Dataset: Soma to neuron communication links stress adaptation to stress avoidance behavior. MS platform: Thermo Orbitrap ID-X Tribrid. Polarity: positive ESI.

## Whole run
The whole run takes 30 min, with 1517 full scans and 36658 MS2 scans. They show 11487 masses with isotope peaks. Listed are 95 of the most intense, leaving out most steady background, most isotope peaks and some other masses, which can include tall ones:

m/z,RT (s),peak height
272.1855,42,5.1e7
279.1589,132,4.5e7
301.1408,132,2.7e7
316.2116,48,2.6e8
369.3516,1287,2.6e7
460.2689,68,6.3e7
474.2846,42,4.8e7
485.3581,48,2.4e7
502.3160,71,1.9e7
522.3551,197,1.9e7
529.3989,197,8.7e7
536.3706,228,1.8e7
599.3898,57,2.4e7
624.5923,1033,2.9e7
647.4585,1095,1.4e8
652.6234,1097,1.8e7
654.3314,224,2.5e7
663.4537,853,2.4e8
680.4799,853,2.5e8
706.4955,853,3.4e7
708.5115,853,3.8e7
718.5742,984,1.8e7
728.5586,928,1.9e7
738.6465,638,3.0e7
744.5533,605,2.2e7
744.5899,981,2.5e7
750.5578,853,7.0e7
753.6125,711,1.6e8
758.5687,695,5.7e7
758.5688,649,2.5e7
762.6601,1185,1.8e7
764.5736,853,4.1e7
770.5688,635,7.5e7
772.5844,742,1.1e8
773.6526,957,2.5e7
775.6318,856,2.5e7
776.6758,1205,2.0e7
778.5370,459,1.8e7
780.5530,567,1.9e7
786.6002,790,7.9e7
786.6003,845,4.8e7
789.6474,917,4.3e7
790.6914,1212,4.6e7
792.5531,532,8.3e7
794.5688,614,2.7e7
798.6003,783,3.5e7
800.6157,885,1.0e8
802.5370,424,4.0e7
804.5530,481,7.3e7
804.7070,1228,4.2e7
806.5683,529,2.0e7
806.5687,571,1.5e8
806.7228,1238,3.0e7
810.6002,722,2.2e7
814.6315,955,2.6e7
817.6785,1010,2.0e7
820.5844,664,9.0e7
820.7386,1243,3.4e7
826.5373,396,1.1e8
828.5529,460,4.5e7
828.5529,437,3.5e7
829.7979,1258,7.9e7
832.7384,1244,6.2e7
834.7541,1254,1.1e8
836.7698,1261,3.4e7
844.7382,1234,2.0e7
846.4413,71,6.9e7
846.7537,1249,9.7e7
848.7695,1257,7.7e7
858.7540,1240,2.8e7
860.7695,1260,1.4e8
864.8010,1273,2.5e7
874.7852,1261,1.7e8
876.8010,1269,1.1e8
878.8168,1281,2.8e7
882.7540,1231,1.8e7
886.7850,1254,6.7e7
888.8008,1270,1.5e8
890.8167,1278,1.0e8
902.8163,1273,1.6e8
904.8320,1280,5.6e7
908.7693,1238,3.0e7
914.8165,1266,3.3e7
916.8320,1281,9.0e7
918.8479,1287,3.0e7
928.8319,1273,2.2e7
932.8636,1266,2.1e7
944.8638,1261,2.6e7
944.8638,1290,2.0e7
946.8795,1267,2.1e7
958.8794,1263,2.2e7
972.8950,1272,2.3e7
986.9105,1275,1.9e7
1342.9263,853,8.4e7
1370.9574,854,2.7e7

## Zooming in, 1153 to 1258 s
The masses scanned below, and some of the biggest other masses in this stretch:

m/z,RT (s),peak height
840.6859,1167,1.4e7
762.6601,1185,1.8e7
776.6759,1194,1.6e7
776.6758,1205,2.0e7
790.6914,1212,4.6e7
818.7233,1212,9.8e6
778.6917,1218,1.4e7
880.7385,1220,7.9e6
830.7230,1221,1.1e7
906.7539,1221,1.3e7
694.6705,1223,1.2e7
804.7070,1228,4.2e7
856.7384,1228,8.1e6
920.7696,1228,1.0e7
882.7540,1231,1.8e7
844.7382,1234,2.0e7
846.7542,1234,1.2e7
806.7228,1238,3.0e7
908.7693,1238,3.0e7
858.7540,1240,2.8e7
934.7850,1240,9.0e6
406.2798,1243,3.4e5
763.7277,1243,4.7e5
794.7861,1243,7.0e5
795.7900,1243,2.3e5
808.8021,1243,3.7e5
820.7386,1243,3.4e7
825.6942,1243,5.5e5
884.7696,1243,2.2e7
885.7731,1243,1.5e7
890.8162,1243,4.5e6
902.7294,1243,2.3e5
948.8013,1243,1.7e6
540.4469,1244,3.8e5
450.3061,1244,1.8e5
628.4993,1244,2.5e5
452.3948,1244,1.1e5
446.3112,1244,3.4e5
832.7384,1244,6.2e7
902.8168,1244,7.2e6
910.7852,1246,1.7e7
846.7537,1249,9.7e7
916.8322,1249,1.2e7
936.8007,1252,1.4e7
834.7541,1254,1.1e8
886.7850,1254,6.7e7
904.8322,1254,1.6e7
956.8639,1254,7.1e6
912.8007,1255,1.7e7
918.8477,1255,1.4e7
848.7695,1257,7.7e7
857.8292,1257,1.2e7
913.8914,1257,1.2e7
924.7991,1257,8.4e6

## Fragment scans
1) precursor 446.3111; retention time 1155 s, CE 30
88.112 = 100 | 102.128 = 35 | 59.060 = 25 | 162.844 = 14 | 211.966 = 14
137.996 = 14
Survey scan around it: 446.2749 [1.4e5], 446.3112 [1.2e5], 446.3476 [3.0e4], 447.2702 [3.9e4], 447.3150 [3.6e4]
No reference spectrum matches. Formula: undetermined. Low-mass fragments fit 102.128 C6H16N+, 88.112 C5H14N+, 59.060 C2H7N2+. The spectrum may be mixed.

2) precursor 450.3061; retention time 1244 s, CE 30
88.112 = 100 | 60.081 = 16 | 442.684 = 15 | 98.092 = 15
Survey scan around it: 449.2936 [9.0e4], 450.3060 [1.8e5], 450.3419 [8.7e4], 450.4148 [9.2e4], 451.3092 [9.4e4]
Ion formula probably C22H44NO8+. Another ion of the same compound would help confirm this. Estimated probability 0.63. The spectrum may be mixed.
Peaks: 60.081 = C3H10N+; 88.112 = C5H14N+

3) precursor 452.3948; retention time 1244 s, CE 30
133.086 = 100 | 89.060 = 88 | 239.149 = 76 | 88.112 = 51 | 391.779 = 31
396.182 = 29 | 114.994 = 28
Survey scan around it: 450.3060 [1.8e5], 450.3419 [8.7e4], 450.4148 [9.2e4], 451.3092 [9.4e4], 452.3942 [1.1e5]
Ion formula probably C24H54NO6+. Estimated probability 0.80. Likely class: Organooxygen compounds.
Peaks: 239.149 = C10H23O6+

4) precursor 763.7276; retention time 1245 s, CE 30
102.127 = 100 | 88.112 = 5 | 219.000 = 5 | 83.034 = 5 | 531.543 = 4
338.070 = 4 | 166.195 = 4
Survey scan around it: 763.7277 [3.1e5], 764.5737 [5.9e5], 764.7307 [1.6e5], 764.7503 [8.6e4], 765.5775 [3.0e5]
Ion formula probably C48H95N2O4+. Another ion of the same compound would help confirm this. Estimated probability 0.57.
Peaks: 88.112 = C5H14N+; 102.127 = C6H16N+

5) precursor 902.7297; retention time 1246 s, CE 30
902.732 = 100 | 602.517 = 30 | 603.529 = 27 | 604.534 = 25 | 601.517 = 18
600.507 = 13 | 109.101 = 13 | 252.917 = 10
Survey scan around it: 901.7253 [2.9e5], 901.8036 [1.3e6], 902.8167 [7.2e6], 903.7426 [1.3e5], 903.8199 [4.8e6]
Ion formula probably C57H98NaO6+. What was isolated is the M+1 isotope of that ion. The spectrum may be mixed.

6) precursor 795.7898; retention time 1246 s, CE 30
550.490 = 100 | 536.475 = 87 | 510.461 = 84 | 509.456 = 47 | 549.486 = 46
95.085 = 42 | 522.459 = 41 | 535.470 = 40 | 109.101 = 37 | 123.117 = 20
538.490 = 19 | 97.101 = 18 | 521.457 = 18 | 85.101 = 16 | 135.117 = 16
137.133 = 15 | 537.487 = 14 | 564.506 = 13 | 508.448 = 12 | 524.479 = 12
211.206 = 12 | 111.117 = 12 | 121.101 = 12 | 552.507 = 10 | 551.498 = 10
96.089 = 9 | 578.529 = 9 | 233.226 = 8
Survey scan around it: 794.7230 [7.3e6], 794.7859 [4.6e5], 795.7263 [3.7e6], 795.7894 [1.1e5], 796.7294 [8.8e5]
Ion formula probably C50H103N2O4+. Another ion of the same compound would help confirm this. Much of the strong signal is not assigned to this ion. The spectrum may be mixed.

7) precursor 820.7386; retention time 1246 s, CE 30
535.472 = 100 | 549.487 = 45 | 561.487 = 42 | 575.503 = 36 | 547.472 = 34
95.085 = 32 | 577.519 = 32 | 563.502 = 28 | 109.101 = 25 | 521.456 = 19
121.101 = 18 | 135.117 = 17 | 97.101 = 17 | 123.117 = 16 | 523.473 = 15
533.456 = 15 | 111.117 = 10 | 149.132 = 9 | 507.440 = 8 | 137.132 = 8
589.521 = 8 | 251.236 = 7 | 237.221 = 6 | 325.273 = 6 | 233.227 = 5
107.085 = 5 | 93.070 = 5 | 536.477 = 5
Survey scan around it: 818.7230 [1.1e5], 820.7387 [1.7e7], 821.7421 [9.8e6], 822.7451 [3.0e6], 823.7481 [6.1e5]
Lipid: TG 48:2 (C51H94O6, [M+NH4]+).
Peaks: 93.070 = C7H9+; 95.085 = C7H11+; 97.101 = C7H13+; 107.085 = C8H11+; 109.101 = C8H13+; 111.117 = C8H15+; 121.101 = C9H13+; 123.117 = C9H15+; 135.117 = C10H15+; 137.132 = C10H17+; 149.132 = C11H17+; 233.227 = C17H29+; 237.221 = C16H29O+; 251.236 = C17H31O+; 325.273 = C20H37O3+; 507.440 = C32H59O4+; 521.456 = C33H61O4+; 523.473 = C33H63O4+; 533.456 = C34H61O4+; 535.472 = C34H63O4+; 547.472 = C35H63O4+; 549.487 = C35H65O4+; 561.487 = C36H65O4+; 563.502 = C36H67O4+; 575.503 = C37H67O4+; 577.519 = C37H69O4+

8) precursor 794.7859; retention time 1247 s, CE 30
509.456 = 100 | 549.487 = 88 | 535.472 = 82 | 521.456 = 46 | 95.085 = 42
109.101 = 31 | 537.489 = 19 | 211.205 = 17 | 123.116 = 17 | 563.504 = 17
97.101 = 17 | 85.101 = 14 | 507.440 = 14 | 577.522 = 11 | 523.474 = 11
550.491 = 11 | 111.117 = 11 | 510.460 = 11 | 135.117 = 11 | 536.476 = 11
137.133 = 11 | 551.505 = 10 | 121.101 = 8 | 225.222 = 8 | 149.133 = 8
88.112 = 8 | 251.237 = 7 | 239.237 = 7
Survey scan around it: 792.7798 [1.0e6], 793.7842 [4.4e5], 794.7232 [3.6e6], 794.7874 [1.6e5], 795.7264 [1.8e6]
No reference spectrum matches. Formula: undetermined. Low-mass fragments fit 149.133 C11H17+, 135.117 C10H15+, 123.116 C9H15+, 111.117 C8H15+, 109.101 C8H13+, 97.101 C7H13+, 95.085 C7H11+, 88.112 C5H14N+, 85.101 C6H13+. The spectrum may be mixed.

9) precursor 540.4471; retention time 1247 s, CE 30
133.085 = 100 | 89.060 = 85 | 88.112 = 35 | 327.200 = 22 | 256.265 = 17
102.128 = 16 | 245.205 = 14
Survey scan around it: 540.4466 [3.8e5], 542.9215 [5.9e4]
Ion formula C28H62NO8+; adduct and structure open. Estimated probability 0.98.
Peaks: 327.200 = C14H31O8+

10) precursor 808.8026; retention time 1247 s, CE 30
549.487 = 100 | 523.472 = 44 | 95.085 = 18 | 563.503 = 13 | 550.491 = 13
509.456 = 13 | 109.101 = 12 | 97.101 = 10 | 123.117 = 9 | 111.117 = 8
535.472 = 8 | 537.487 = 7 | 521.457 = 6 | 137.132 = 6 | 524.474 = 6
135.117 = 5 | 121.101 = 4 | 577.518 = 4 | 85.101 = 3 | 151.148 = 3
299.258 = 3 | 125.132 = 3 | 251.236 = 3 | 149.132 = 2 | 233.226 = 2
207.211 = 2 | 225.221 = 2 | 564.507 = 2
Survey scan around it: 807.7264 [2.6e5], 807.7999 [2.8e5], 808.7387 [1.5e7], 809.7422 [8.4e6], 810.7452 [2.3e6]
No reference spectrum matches. Formula: undetermined. Low-mass fragments fit 137.132 C10H17+, 123.117 C9H15+, 111.117 C8H15+, 109.101 C8H13+, 97.101 C7H13+, 95.085 C7H11+. The spectrum may be mixed.

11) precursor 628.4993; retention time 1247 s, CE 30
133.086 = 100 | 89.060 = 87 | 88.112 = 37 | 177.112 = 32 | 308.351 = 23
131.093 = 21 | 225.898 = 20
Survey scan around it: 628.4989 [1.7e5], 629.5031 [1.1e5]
Ion formula C32H70NO10+; adduct and structure open. Estimated probability 0.96. Likely class: Organooxygen compounds.
Peaks: 89.060 = C4H9O2+; 133.086 = C6H13O3+; 177.112 = C8H17O4+

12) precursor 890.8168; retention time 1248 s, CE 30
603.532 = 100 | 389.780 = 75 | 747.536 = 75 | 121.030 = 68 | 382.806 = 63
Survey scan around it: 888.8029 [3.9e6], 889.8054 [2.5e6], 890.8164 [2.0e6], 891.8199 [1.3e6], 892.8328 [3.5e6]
Ion formula probably C56H108NO6+.

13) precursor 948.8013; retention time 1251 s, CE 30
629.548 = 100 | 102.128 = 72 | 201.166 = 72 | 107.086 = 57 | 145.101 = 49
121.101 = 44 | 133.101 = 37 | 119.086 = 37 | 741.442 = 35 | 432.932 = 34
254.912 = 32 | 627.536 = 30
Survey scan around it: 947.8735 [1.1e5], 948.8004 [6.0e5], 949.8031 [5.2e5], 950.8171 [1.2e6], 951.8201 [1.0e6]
Ion formula probably C61H106NO6+. Estimated probability 0.89. Likely class: Glycerolipids.
Peaks: 107.086 = C8H11+; 119.086 = C9H11+; 121.101 = C9H13+; 133.101 = C10H13+; 145.101 = C11H13+; 627.536 = C44H69NO+•; 629.548 = C41H73O4+

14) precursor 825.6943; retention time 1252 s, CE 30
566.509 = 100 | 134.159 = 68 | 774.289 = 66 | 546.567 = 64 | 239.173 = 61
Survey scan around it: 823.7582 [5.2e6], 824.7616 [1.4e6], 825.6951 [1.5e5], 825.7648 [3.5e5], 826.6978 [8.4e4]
Elutes with scan 7, and the two masses fit one molecule, C51H94O6, as [M+NH4]+ there and [M+Na]+ here. So this ion is probably C51H94NaO6+.

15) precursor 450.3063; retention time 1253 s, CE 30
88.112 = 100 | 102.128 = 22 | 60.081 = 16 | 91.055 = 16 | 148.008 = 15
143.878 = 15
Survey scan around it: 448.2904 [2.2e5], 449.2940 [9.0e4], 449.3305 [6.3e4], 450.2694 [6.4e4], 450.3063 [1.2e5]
Ion formula probably C22H44NO8+. Another ion of the same compound would help confirm this. Estimated probability 0.63.
Peaks: 60.081 = C3H10N+; 88.112 = C5H14N+; 91.055 = C7H7+; 102.128 = C6H16N+

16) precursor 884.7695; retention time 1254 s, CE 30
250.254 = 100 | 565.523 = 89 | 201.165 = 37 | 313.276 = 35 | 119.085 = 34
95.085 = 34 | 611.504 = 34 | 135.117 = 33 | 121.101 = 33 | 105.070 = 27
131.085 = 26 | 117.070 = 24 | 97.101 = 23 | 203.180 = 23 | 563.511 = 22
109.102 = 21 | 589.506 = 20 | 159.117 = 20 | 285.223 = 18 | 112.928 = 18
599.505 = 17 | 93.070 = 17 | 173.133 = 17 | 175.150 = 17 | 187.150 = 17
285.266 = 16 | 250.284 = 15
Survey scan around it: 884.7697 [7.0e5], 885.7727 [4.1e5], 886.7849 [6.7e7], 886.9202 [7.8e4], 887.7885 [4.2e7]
Ion formula C56H102NO6+; adduct and structure open. Estimated probability 0.99. Likely class: Glycerolipids.
Peaks: 93.070 = C7H9+; 95.085 = C7H11+; 97.101 = C7H13+; 105.070 = C8H9+; 109.102 = C8H13+; 117.070 = C9H9+; 119.085 = C9H11+; 121.101 = C9H13+; 131.085 = C10H11+; 135.117 = C10H15+; 159.117 = C12H15+; 173.133 = C13H17+; 203.180 = C15H23+; 313.276 = C22H35N+•; 589.506 = C37H67NO4+•; 611.504 = C40H67O4+

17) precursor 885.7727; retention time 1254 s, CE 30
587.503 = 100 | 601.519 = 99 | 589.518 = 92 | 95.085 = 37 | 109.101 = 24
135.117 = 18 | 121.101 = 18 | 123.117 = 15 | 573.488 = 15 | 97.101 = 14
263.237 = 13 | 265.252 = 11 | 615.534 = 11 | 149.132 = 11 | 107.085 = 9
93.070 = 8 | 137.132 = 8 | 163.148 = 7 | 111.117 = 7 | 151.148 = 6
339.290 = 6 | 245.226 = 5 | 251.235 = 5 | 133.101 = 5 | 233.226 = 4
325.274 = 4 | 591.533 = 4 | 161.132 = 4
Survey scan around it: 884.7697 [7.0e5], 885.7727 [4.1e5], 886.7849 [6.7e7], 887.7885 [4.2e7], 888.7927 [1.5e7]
Ion formula probably C56H102NO6+.

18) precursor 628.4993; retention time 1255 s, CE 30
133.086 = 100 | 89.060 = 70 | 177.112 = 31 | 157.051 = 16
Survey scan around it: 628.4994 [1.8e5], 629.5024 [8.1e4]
Tentatively CCCCCCCCCCCCCCOCCOCCOCCOCCOCCOCCOCCOCCOCCO or a related isomer (C32H66O10, [M+NH4]+). Estimated probability 0.65. Likely class: Organooxygen compounds.
Peaks: 89.060 = C4H9O2+; 133.086 = C6H13O3+; 157.051 = C10H7NO+•; 177.112 = C8H17O4+

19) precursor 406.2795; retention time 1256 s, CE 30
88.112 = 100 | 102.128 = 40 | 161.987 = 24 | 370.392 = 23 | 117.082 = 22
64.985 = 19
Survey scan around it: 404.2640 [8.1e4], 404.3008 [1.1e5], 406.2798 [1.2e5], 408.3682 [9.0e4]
Ion formula probably C20H40NO7+. A better scan would help confirm this. Estimated probability 0.71.
Peaks: 88.112 = C5H14N+; 102.128 = C6H16N+

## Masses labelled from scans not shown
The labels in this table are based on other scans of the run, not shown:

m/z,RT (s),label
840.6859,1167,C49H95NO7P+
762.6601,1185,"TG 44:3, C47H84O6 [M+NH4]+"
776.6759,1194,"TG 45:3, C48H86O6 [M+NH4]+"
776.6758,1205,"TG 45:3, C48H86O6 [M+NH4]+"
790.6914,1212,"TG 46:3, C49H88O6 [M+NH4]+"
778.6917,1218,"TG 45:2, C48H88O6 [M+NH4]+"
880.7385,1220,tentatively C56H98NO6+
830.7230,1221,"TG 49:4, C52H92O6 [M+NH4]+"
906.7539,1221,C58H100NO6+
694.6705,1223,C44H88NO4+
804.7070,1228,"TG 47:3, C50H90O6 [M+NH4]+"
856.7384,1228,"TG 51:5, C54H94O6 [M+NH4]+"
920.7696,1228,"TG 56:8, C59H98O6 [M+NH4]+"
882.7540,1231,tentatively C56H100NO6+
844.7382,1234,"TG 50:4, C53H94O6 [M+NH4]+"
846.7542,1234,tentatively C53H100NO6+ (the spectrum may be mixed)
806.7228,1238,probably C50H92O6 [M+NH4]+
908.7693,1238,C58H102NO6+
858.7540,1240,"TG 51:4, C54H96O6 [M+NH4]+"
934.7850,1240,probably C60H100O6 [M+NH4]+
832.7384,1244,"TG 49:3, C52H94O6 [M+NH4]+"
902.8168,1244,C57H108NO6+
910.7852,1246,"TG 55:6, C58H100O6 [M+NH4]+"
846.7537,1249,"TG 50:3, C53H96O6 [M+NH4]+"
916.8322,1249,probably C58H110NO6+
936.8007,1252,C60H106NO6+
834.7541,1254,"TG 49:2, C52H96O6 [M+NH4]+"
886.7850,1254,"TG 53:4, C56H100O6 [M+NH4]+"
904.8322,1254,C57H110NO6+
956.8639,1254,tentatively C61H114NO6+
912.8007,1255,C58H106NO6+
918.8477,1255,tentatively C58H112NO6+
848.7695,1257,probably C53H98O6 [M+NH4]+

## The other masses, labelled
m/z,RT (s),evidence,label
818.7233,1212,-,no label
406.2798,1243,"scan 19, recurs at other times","tentatively C20H40NO7+ (perhaps background, or a peak's tail)"
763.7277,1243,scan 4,tentatively C48H95N2O4+
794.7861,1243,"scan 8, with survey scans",probably an isotope peak of 792.7802
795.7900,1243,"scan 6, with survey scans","probably an isotope peak of 792.7802, and not the ion that its scan alone suggests"
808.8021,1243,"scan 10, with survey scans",probably an isotope peak of 806.7958
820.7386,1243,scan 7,"TG 48:2, C51H94O6 [M+NH4]+"
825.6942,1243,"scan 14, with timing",probably [M+Na]+ of the molecule that gives 820.7386 (TG 48:2)
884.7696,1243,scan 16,C56H102NO6+
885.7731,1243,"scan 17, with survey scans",probably an isotope peak of 884.7696
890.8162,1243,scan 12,tentatively C56H108NO6+
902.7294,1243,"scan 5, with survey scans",probably an isotope peak of 901.7253
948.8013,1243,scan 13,tentatively C61H106NO6+
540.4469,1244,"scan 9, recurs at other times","C28H62NO8+ (perhaps background, or a peak's tail)"
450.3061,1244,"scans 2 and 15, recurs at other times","tentatively C22H44NO8+ (the spectrum may be mixed) (perhaps background, or a peak's tail)"
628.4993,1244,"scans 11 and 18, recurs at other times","tentatively CCCCCCCCCCCCCCOCCOCCOCCOCCOCCOCCOCCOCCOCCO or an isomer, C32H66O10 [M+NH4]+, usually a lab contaminant (perhaps background, or a peak's tail)"
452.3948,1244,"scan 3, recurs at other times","tentatively C24H54NO6+ (perhaps background, or a peak's tail)"
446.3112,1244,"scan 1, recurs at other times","no label (perhaps background, or a peak's tail)"
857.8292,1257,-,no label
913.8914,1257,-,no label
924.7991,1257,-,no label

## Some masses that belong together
- At 1243 s, 2 masses probably come from one molecule, TG 48:2 (C51H94O6): 820.7386 [M+NH4]+ and 825.6942 [M+Na]+.